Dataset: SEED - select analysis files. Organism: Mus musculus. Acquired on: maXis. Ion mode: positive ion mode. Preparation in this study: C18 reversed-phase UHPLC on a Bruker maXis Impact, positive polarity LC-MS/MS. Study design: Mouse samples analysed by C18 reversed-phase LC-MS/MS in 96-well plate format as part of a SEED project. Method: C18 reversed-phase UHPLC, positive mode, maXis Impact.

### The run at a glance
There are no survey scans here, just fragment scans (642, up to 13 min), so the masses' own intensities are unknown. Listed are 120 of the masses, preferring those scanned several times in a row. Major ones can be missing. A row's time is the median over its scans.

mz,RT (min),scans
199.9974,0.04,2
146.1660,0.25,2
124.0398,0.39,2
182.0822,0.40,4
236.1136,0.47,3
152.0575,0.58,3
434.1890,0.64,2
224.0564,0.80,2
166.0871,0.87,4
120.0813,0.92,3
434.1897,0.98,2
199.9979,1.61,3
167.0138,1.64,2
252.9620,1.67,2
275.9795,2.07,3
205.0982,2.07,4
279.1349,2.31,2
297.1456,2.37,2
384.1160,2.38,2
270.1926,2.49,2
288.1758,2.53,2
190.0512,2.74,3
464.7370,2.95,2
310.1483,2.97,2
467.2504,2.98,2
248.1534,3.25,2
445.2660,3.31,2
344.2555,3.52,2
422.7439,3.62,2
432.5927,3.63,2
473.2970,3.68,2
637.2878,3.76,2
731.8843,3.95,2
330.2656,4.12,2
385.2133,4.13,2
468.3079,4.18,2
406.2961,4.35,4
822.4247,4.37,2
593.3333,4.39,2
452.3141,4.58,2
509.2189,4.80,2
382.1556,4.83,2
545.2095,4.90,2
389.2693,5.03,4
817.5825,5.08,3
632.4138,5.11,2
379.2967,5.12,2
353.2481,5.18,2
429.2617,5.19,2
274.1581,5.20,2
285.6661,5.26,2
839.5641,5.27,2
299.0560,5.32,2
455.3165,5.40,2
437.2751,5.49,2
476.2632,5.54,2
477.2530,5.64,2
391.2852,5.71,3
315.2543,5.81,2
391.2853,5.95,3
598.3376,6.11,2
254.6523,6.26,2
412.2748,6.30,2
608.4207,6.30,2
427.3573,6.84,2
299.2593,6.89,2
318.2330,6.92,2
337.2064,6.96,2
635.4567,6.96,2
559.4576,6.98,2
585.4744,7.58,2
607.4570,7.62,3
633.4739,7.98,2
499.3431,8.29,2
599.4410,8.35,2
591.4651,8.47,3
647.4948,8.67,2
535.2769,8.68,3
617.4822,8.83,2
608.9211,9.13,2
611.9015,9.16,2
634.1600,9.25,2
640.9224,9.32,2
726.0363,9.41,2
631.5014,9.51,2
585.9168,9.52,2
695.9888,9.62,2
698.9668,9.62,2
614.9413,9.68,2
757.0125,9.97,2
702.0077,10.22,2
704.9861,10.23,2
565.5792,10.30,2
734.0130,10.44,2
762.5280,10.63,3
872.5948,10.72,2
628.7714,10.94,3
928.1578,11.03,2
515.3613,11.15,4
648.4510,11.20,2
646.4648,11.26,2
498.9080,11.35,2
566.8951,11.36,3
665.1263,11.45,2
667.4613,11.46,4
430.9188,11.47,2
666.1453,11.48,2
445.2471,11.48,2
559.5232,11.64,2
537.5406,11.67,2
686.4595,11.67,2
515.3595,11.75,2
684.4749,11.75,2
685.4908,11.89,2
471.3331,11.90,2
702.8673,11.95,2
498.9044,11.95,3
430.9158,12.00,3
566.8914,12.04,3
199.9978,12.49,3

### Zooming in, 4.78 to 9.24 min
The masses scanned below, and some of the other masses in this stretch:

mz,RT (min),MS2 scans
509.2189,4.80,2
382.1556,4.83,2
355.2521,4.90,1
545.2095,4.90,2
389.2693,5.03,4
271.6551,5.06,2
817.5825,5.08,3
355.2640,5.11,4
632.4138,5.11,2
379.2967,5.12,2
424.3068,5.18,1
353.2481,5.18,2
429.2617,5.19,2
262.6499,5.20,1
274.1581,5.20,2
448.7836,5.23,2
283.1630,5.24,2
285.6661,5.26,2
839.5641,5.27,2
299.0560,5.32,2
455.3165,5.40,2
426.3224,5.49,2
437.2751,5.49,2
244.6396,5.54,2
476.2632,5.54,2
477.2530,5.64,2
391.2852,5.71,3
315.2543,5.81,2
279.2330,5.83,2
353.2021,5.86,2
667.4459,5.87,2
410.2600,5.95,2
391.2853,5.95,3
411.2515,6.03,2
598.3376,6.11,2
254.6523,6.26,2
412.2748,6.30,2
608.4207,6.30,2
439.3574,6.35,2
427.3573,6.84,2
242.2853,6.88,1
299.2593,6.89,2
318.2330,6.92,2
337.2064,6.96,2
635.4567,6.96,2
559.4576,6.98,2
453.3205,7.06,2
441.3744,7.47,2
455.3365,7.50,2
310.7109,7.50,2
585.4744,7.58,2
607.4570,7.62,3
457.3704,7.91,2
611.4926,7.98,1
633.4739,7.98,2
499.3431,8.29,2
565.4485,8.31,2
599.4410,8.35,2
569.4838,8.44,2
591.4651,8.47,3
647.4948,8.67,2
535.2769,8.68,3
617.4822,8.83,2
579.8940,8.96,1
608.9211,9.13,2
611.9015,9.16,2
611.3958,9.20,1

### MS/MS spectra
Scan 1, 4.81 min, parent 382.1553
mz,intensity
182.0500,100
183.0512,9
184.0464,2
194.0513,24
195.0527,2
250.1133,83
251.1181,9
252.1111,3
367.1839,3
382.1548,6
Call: [M+H]+ of C16H23N5O4S, probably CSc1nc(NCC=C(C)C)c2ncn(C3OC(CO)C(O)C3O)c2n1. Class: Purine nucleosides.
Annotated peaks: 382.1548: C16H24N5O4S+ precursor | 250.1133: C11H16N5S+ | 194.0513: C7H8N5S+
Structure candidates for C16H23N5O4S [M+H]+, most likely first: CSc1nc(NCC=C(C)C)c2ncn(C3OC(CO)C(O)C3O)c2n1 0.75 | none of these 0.25

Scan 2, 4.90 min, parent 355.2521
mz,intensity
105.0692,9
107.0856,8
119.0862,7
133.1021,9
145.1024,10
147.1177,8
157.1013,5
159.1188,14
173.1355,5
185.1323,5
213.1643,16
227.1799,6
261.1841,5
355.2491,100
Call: Small ions: 147.1177 C11H15+, 145.1024 C11H13+, 133.1021 C10H13+, 119.0862 C9H11+, 107.0856 C8H11+. Ranked ion formulas (unconfirmed): C19H36N2O2P+ 0.27.

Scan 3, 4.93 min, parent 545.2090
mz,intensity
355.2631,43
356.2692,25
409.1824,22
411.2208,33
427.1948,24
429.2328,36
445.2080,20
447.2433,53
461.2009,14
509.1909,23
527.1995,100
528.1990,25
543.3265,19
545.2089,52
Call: Losses from the precursor: H2O to 527.1995. Ranked ion formulas (unconfirmed): C26H33N4O7S+ 0.15.

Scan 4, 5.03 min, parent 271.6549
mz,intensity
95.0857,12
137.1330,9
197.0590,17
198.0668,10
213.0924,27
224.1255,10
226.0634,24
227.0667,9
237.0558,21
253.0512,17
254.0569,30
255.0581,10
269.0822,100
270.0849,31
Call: Unassigned.

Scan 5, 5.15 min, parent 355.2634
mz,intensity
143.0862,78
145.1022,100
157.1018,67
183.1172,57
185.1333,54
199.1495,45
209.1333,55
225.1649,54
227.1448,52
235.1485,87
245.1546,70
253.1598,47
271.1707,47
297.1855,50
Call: Ion formula C24H35O2+; adduct and structure open.
Annotated peaks: 297.1855: C20H25O2+ (C4H10 lost) | 271.1707: C18H23O2+ (C6H12 lost) | 253.1598: C18H21O+ | 245.1546: C16H21O2+ | 227.1448: C16H19O+ | 225.1649: C17H21+ | 209.1333: C16H17+ | 199.1495: C15H19+ | 185.1333: C14H17+ | 183.1172: C14H15+ | 157.1018: C12H13+ | 145.1022: C11H13+ | 143.0862: C11H11+
Structure candidates for C24H38O4 [M+H-2H2O]+, most likely first: Apocholic acid, CC(CCC(=O)O)C1CCC2=C3CCC4CC(O)CCC4(C)C3CC(O)C21C 0.10 | 3a,7k-chenodeoxy-cholic-acid, CC(CCC(=O)O)C1CCC2C3C(=O)CC4CC(O)CCC4(C)C3CCC12C 0.06 | none of these 0.84

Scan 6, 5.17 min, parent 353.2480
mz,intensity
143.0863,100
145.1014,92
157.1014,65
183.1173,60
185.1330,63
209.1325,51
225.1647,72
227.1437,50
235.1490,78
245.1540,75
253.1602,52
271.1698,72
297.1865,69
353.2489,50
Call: Ion formula C24H33O2+; adduct and structure open. Class: Steroids and steroid derivatives.
Annotated peaks: 353.2489: C24H33O2+ precursor | 297.1865: C20H25O2+ (C4H8 lost) | 271.1698: C18H23O2+ (C6H10 lost) | 253.1602: C18H21O+ | 245.1540: C16H21O2+ | 235.1490: C18H19+ | 227.1437: C16H19O+ | 225.1647: C17H21+ | 209.1325: C16H17+ | 185.1330: C14H17+ | 183.1173: C14H15+ | 157.1014: C12H13+ | 145.1014: C11H13+ | 143.0863: C11H11+

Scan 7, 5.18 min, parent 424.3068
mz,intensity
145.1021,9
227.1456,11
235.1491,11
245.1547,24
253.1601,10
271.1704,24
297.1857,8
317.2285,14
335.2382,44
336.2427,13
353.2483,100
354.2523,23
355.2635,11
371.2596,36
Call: [M+NH4]+ of C24H38O5; best candidate, uncertain: 7-Ketodeoxycholic acid, CC(CCC(=O)O)C1CCC2C3C(=O)CC4CC(O)CCC4(C)C3CC(O)C12C. Class: Steroids and steroid derivatives.
Annotated peaks: 371.2596: C24H35O3+ (2 H2O + NH3 lost) | 353.2483: C24H33O2+ | 335.2382: C24H31O+ | 227.1456: C16H19O+ | 145.1021: C11H13+
Structure candidates for C24H38O5 [M+NH4]+, most likely first: 7-Ketodeoxycholic acid, CC(CCC(=O)O)C1CCC2C3C(=O)CC4CC(O)CCC4(C)C3CC(O)C12C 0.66 | none of these 0.34

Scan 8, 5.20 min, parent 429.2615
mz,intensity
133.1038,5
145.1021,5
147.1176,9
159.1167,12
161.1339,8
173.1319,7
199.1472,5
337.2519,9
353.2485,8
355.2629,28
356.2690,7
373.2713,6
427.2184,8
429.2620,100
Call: Appears at about the same time as scan 7, and together they fit one molecule, C24H38O5, as [M+NH4]+ there and [M+Na]+ here. That would make the ion C24H38NaO5+.
Annotated peaks: 429.2620: C24H38NaO5+ precursor | 373.2713: C22H38NaO3+ (C2O2 lost) | 355.2629: C22H36NaO2+ (C2H2O3 lost) | 161.1339: C12H17+ | 159.1167: C12H15+ | 147.1176: C11H15+ | 145.1021: C11H13+

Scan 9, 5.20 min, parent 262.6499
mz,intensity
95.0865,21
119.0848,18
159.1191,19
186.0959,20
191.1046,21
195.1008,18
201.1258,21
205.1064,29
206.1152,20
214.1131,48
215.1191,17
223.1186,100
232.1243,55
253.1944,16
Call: No annotation.

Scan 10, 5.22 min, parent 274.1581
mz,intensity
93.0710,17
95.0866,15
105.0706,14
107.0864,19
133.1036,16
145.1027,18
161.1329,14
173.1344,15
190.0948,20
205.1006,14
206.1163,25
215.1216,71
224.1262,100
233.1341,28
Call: Ion formula probably C20H20N+. The call may need more than this one scan. Some main peaks are unassigned, so the spectrum may be mixed.

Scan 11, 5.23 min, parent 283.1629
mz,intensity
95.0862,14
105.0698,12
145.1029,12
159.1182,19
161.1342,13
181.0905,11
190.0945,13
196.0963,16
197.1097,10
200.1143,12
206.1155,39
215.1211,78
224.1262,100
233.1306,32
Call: Small ions: 95.0862 C7H11+.

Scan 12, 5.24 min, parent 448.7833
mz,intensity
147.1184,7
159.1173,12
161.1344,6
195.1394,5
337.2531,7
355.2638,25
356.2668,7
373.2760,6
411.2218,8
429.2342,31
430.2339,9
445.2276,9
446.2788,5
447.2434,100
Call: Small ions: 159.1173 C12H15+, 147.1184 C11H15+.

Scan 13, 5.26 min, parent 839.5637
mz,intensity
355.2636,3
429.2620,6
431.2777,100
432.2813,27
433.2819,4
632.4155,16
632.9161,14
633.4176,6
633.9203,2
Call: Ion formula C48H80NaO10+; adduct and structure open. Class: Steroids and steroid derivatives.

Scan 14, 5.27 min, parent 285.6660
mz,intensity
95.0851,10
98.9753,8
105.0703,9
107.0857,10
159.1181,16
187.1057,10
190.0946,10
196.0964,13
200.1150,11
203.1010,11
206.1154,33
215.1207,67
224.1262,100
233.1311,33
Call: Unknown.

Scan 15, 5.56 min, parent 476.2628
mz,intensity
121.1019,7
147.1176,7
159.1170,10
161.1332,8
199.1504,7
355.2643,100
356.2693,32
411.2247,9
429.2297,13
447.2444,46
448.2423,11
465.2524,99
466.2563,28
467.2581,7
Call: Small ions: 161.1332 C12H17+, 159.1170 C12H15+, 147.1176 C11H15+, 121.1019 C9H13+.

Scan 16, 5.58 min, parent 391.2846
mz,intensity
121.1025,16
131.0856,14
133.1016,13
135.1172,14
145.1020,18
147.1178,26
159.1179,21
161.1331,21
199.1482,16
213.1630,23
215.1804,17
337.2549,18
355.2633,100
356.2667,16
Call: Level 2: cholic acid | C24H40O5 | [M+H-H2O]+ | C1C(O)CCC2(C)C1CC(O)C1C2CC(O)C2(C)C(C(C)CCC(=O)O)CCC12. Compound class: Lipids and lipid-like molecules > Steroids and steroid derivatives.
Annotated peaks: 355.2633: C24H35O2+ (2 H2O lost) | 337.2549: C24H33O+ (3 H2O lost) | 215.1804: C16H23+ | 199.1482: C15H19+ | 161.1331: C12H17+ | 159.1179: C12H15+ | 147.1178: C11H15+ | 145.1020: C11H13+ | 135.1172: C10H15+ | 133.1016: C10H13+ | 131.0856: C10H11+ | 121.1025: C9H13+

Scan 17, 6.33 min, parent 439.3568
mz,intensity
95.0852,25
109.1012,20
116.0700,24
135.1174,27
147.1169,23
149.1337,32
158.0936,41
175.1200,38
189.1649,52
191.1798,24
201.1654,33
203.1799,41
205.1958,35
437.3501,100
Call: Ion formula C30H47O2+; adduct and structure open.
Annotated peaks: 205.1958: C15H25+ | 203.1799: C15H23+ | 201.1654: C15H21+ | 191.1798: C14H23+ | 189.1649: C14H21+ | 149.1337: C11H17+ | 147.1169: C11H15+ | 135.1174: C10H15+ | 109.1012: C8H13+ | 95.0852: C7H11+

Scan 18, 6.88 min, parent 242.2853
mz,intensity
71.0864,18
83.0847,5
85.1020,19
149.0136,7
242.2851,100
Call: Ion formula C16H36N+; adduct and structure open. Class: Organonitrogen compounds.
Annotated peaks: 242.2851: C16H36N+ precursor | 85.1020: C6H13+ | 71.0864: C5H11+

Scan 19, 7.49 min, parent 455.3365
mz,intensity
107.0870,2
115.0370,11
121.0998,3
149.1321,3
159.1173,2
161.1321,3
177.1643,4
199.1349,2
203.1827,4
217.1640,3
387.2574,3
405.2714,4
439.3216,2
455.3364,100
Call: Ion C24H48NaO6+, likely [M+Na]+ of C24H48O6; structure open. This scan alone may not settle the call.
Annotated peaks: 455.3364: C24H48NaO6+ precursor | 199.1349: C11H19O3+ | 177.1643: C13H21+ | 161.1321: C12H17+ | 159.1173: C12H15+ | 149.1321: C11H17+ | 115.0370: C3H8NaO3+ | 107.0870: C8H11+

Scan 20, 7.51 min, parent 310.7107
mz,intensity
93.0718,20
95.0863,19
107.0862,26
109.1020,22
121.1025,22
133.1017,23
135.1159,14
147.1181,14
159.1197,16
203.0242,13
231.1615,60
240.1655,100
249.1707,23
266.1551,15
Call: Small ions: 109.1020 C8H13+, 107.0862 C8H11+, 95.0863 C7H11+.

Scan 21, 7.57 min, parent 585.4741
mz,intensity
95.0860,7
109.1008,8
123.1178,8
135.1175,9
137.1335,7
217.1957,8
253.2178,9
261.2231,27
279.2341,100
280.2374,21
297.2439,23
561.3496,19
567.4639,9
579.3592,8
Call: Ion formula probably C34H65O7+.
Annotated peaks: 567.4639: C34H63O6+ (H2O lost) | 297.2439: C18H33O3+ | 279.2341: C18H31O2+ | 261.2231: C18H29O+ | 253.2178: C16H29O2+ | 217.1957: C16H25+ | 137.1335: C10H17+ | 135.1175: C10H15+ | 123.1178: C9H15+ | 109.1008: C8H13+ | 95.0860: C7H11+

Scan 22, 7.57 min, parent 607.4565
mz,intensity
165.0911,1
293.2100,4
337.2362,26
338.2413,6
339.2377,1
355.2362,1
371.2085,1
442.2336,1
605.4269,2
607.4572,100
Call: Ion formula probably C34H64NaO7+.
Annotated peaks: 607.4572: C34H64NaO7+ precursor | 337.2362: C18H34NaO4+ | 293.2100: C16H30NaO3+ | 165.0911: C10H13O2+

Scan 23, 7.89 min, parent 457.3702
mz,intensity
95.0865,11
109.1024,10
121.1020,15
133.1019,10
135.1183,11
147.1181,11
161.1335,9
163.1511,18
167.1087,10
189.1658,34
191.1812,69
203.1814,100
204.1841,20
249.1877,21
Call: Ion formula C30H49O3+; adduct and structure open. Class: Prenol lipids.
Annotated peaks: 249.1877: C16H25O2+ | 203.1814: C15H23+ | 191.1812: C14H23+ | 189.1658: C14H21+ | 161.1335: C12H17+ | 147.1181: C11H15+ | 135.1183: C10H15+ | 133.1019: C10H13+ | 121.1020: C9H13+ | 109.1024: C8H13+ | 95.0865: C7H11+

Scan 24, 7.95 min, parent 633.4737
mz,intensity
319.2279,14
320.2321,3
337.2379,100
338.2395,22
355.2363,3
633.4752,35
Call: Ion C36H66NaO7+, likely [M+Na]+ of C36H66O7; structure open.
Structure candidates for C36H66O7 [M+Na]+, most likely first: CCCCCC=CCC(O)C(O)CCCCCCCC(=O)OC(CCCCCCCC(=O)O)C(O)CC=CCCCCC (in silico) 0.06 | CCCCCC=CCC(O)C(O)CCCCCCCC(=O)OC(CC=CCCCCC)C(O)CCCCCCCC(=O)O (in silico) 0.03 | CCCCCCC(O)CC=CCCCCCCC(O)C(=O)OC(CCCCCCC=CCC(O)CCCCCC)C(=O)O (in silico) 0.03 | none of these 0.88

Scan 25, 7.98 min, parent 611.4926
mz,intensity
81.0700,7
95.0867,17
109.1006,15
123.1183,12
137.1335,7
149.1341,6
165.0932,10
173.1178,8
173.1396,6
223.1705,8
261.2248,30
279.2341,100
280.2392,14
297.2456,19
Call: Appears at about the same time as scan 24, and the two masses fit one molecule, C36H66O7, as [M+Na]+ there and [M+H]+ here. That would make the ion C36H67O7+.
Annotated peaks: 297.2456: C18H33O3+ | 279.2341: C18H31O2+ | 223.1705: C14H23O2+ | 173.1178: C9H17O3+ | 149.1341: C11H17+ | 137.1335: C10H17+ | 123.1183: C9H15+ | 109.1006: C8H13+ | 95.0867: C7H11+ | 81.0700: C6H9+

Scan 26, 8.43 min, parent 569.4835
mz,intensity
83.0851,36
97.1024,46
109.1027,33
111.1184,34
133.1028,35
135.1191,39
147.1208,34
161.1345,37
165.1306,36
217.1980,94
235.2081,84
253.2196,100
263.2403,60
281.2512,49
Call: Small ions: 133.1028 C10H13+, 111.1184 C8H15+, 109.1027 C8H13+, 97.1024 C7H13+, 83.0851 C6H11+.

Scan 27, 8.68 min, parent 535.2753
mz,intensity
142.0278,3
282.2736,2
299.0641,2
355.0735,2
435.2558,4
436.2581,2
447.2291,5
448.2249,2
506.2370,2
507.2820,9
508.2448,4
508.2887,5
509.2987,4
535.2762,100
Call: Likely siloxane background ion. This scan alone may not settle the call.

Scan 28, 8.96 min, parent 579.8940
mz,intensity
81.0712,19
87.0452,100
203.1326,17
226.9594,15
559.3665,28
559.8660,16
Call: Small ions: 87.0452 C4H7O2+, 81.0712 C6H9+.

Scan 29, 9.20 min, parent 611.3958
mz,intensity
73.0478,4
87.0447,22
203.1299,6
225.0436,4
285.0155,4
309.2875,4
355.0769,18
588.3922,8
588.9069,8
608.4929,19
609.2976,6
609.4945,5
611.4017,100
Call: Likely siloxane background ion. This scan alone may not settle the call.

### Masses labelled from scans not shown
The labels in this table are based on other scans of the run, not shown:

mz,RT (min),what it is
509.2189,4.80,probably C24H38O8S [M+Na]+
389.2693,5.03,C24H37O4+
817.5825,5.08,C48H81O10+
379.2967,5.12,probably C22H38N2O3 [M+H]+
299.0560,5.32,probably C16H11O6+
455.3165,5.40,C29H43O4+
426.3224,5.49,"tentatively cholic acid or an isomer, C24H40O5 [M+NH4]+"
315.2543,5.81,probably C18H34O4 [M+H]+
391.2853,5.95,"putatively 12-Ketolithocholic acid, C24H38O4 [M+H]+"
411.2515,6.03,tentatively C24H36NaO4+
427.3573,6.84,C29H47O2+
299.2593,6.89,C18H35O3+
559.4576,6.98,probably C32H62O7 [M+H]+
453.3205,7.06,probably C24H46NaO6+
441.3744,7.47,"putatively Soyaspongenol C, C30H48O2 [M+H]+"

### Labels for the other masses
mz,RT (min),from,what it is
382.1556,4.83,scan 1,"likely CSc1nc(NCC=C(C)C)c2ncn(C3OC(CO)C(O)C3O)c2n1, C16H23N5O4S [M+H]+"
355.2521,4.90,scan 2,not assigned
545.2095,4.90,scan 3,not assigned
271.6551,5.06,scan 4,not assigned
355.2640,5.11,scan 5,C24H35O2+
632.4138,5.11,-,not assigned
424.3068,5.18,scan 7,"tentatively 7-Ketodeoxycholic acid, C24H38O5 [M+NH4]+"
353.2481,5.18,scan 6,C24H33O2+
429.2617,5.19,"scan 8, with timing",probably [M+Na]+ of the molecule that gives 424.3068 (tentatively 7-Ketodeoxycholic acid)
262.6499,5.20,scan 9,not assigned
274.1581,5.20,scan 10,tentatively C20H20N+ (the spectrum may be mixed)
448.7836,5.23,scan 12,not assigned
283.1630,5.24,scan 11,not assigned
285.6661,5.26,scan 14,not assigned
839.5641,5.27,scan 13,C48H80NaO10+
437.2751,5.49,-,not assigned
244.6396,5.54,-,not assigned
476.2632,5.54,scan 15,not assigned
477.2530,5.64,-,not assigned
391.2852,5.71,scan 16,"putatively cholic acid, C24H40O5 [M+H-H2O]+"
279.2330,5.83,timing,probably [M+H-2H2O]+ of the molecule that gives 315.2543 (C18H34O4)
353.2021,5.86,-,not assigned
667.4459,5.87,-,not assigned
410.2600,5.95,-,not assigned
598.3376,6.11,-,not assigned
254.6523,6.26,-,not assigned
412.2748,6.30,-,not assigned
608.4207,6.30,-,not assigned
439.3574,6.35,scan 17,C30H47O2+
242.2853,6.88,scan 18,C16H36N+
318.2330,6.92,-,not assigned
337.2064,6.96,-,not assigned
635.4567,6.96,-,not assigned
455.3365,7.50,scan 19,probably C24H48O6 [M+Na]+
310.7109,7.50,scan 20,not assigned
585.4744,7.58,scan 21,tentatively C34H65O7+
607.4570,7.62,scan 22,tentatively C34H64NaO7+
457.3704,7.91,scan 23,C30H49O3+
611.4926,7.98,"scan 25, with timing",probably [M+H]+ of the molecule that gives 633.4739 (C36H66O7)
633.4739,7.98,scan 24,probably C36H66O7 [M+Na]+
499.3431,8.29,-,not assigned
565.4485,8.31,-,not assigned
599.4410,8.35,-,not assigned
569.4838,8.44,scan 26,not assigned
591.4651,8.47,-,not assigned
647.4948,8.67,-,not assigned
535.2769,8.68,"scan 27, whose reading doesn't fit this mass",not assigned
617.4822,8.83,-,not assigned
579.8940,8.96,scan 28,not assigned
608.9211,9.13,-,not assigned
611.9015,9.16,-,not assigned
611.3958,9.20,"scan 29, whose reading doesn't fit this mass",not assigned

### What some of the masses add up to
- At 5.18 min, 2 masses probably come from one molecule, tentatively 7-Ketodeoxycholic acid (C24H38O5): 424.3068 [M+NH4]+ and 429.2617 [M+Na]+.
- At 5.81 min, 2 masses probably come from one molecule, C18H34O4: 315.2543 [M+H]+ and 279.2330 [M+H-2H2O]+.
- At 7.98 min, 2 masses probably come from one molecule, C36H66O7: 633.4739 [M+Na]+ and 611.4926 [M+H]+.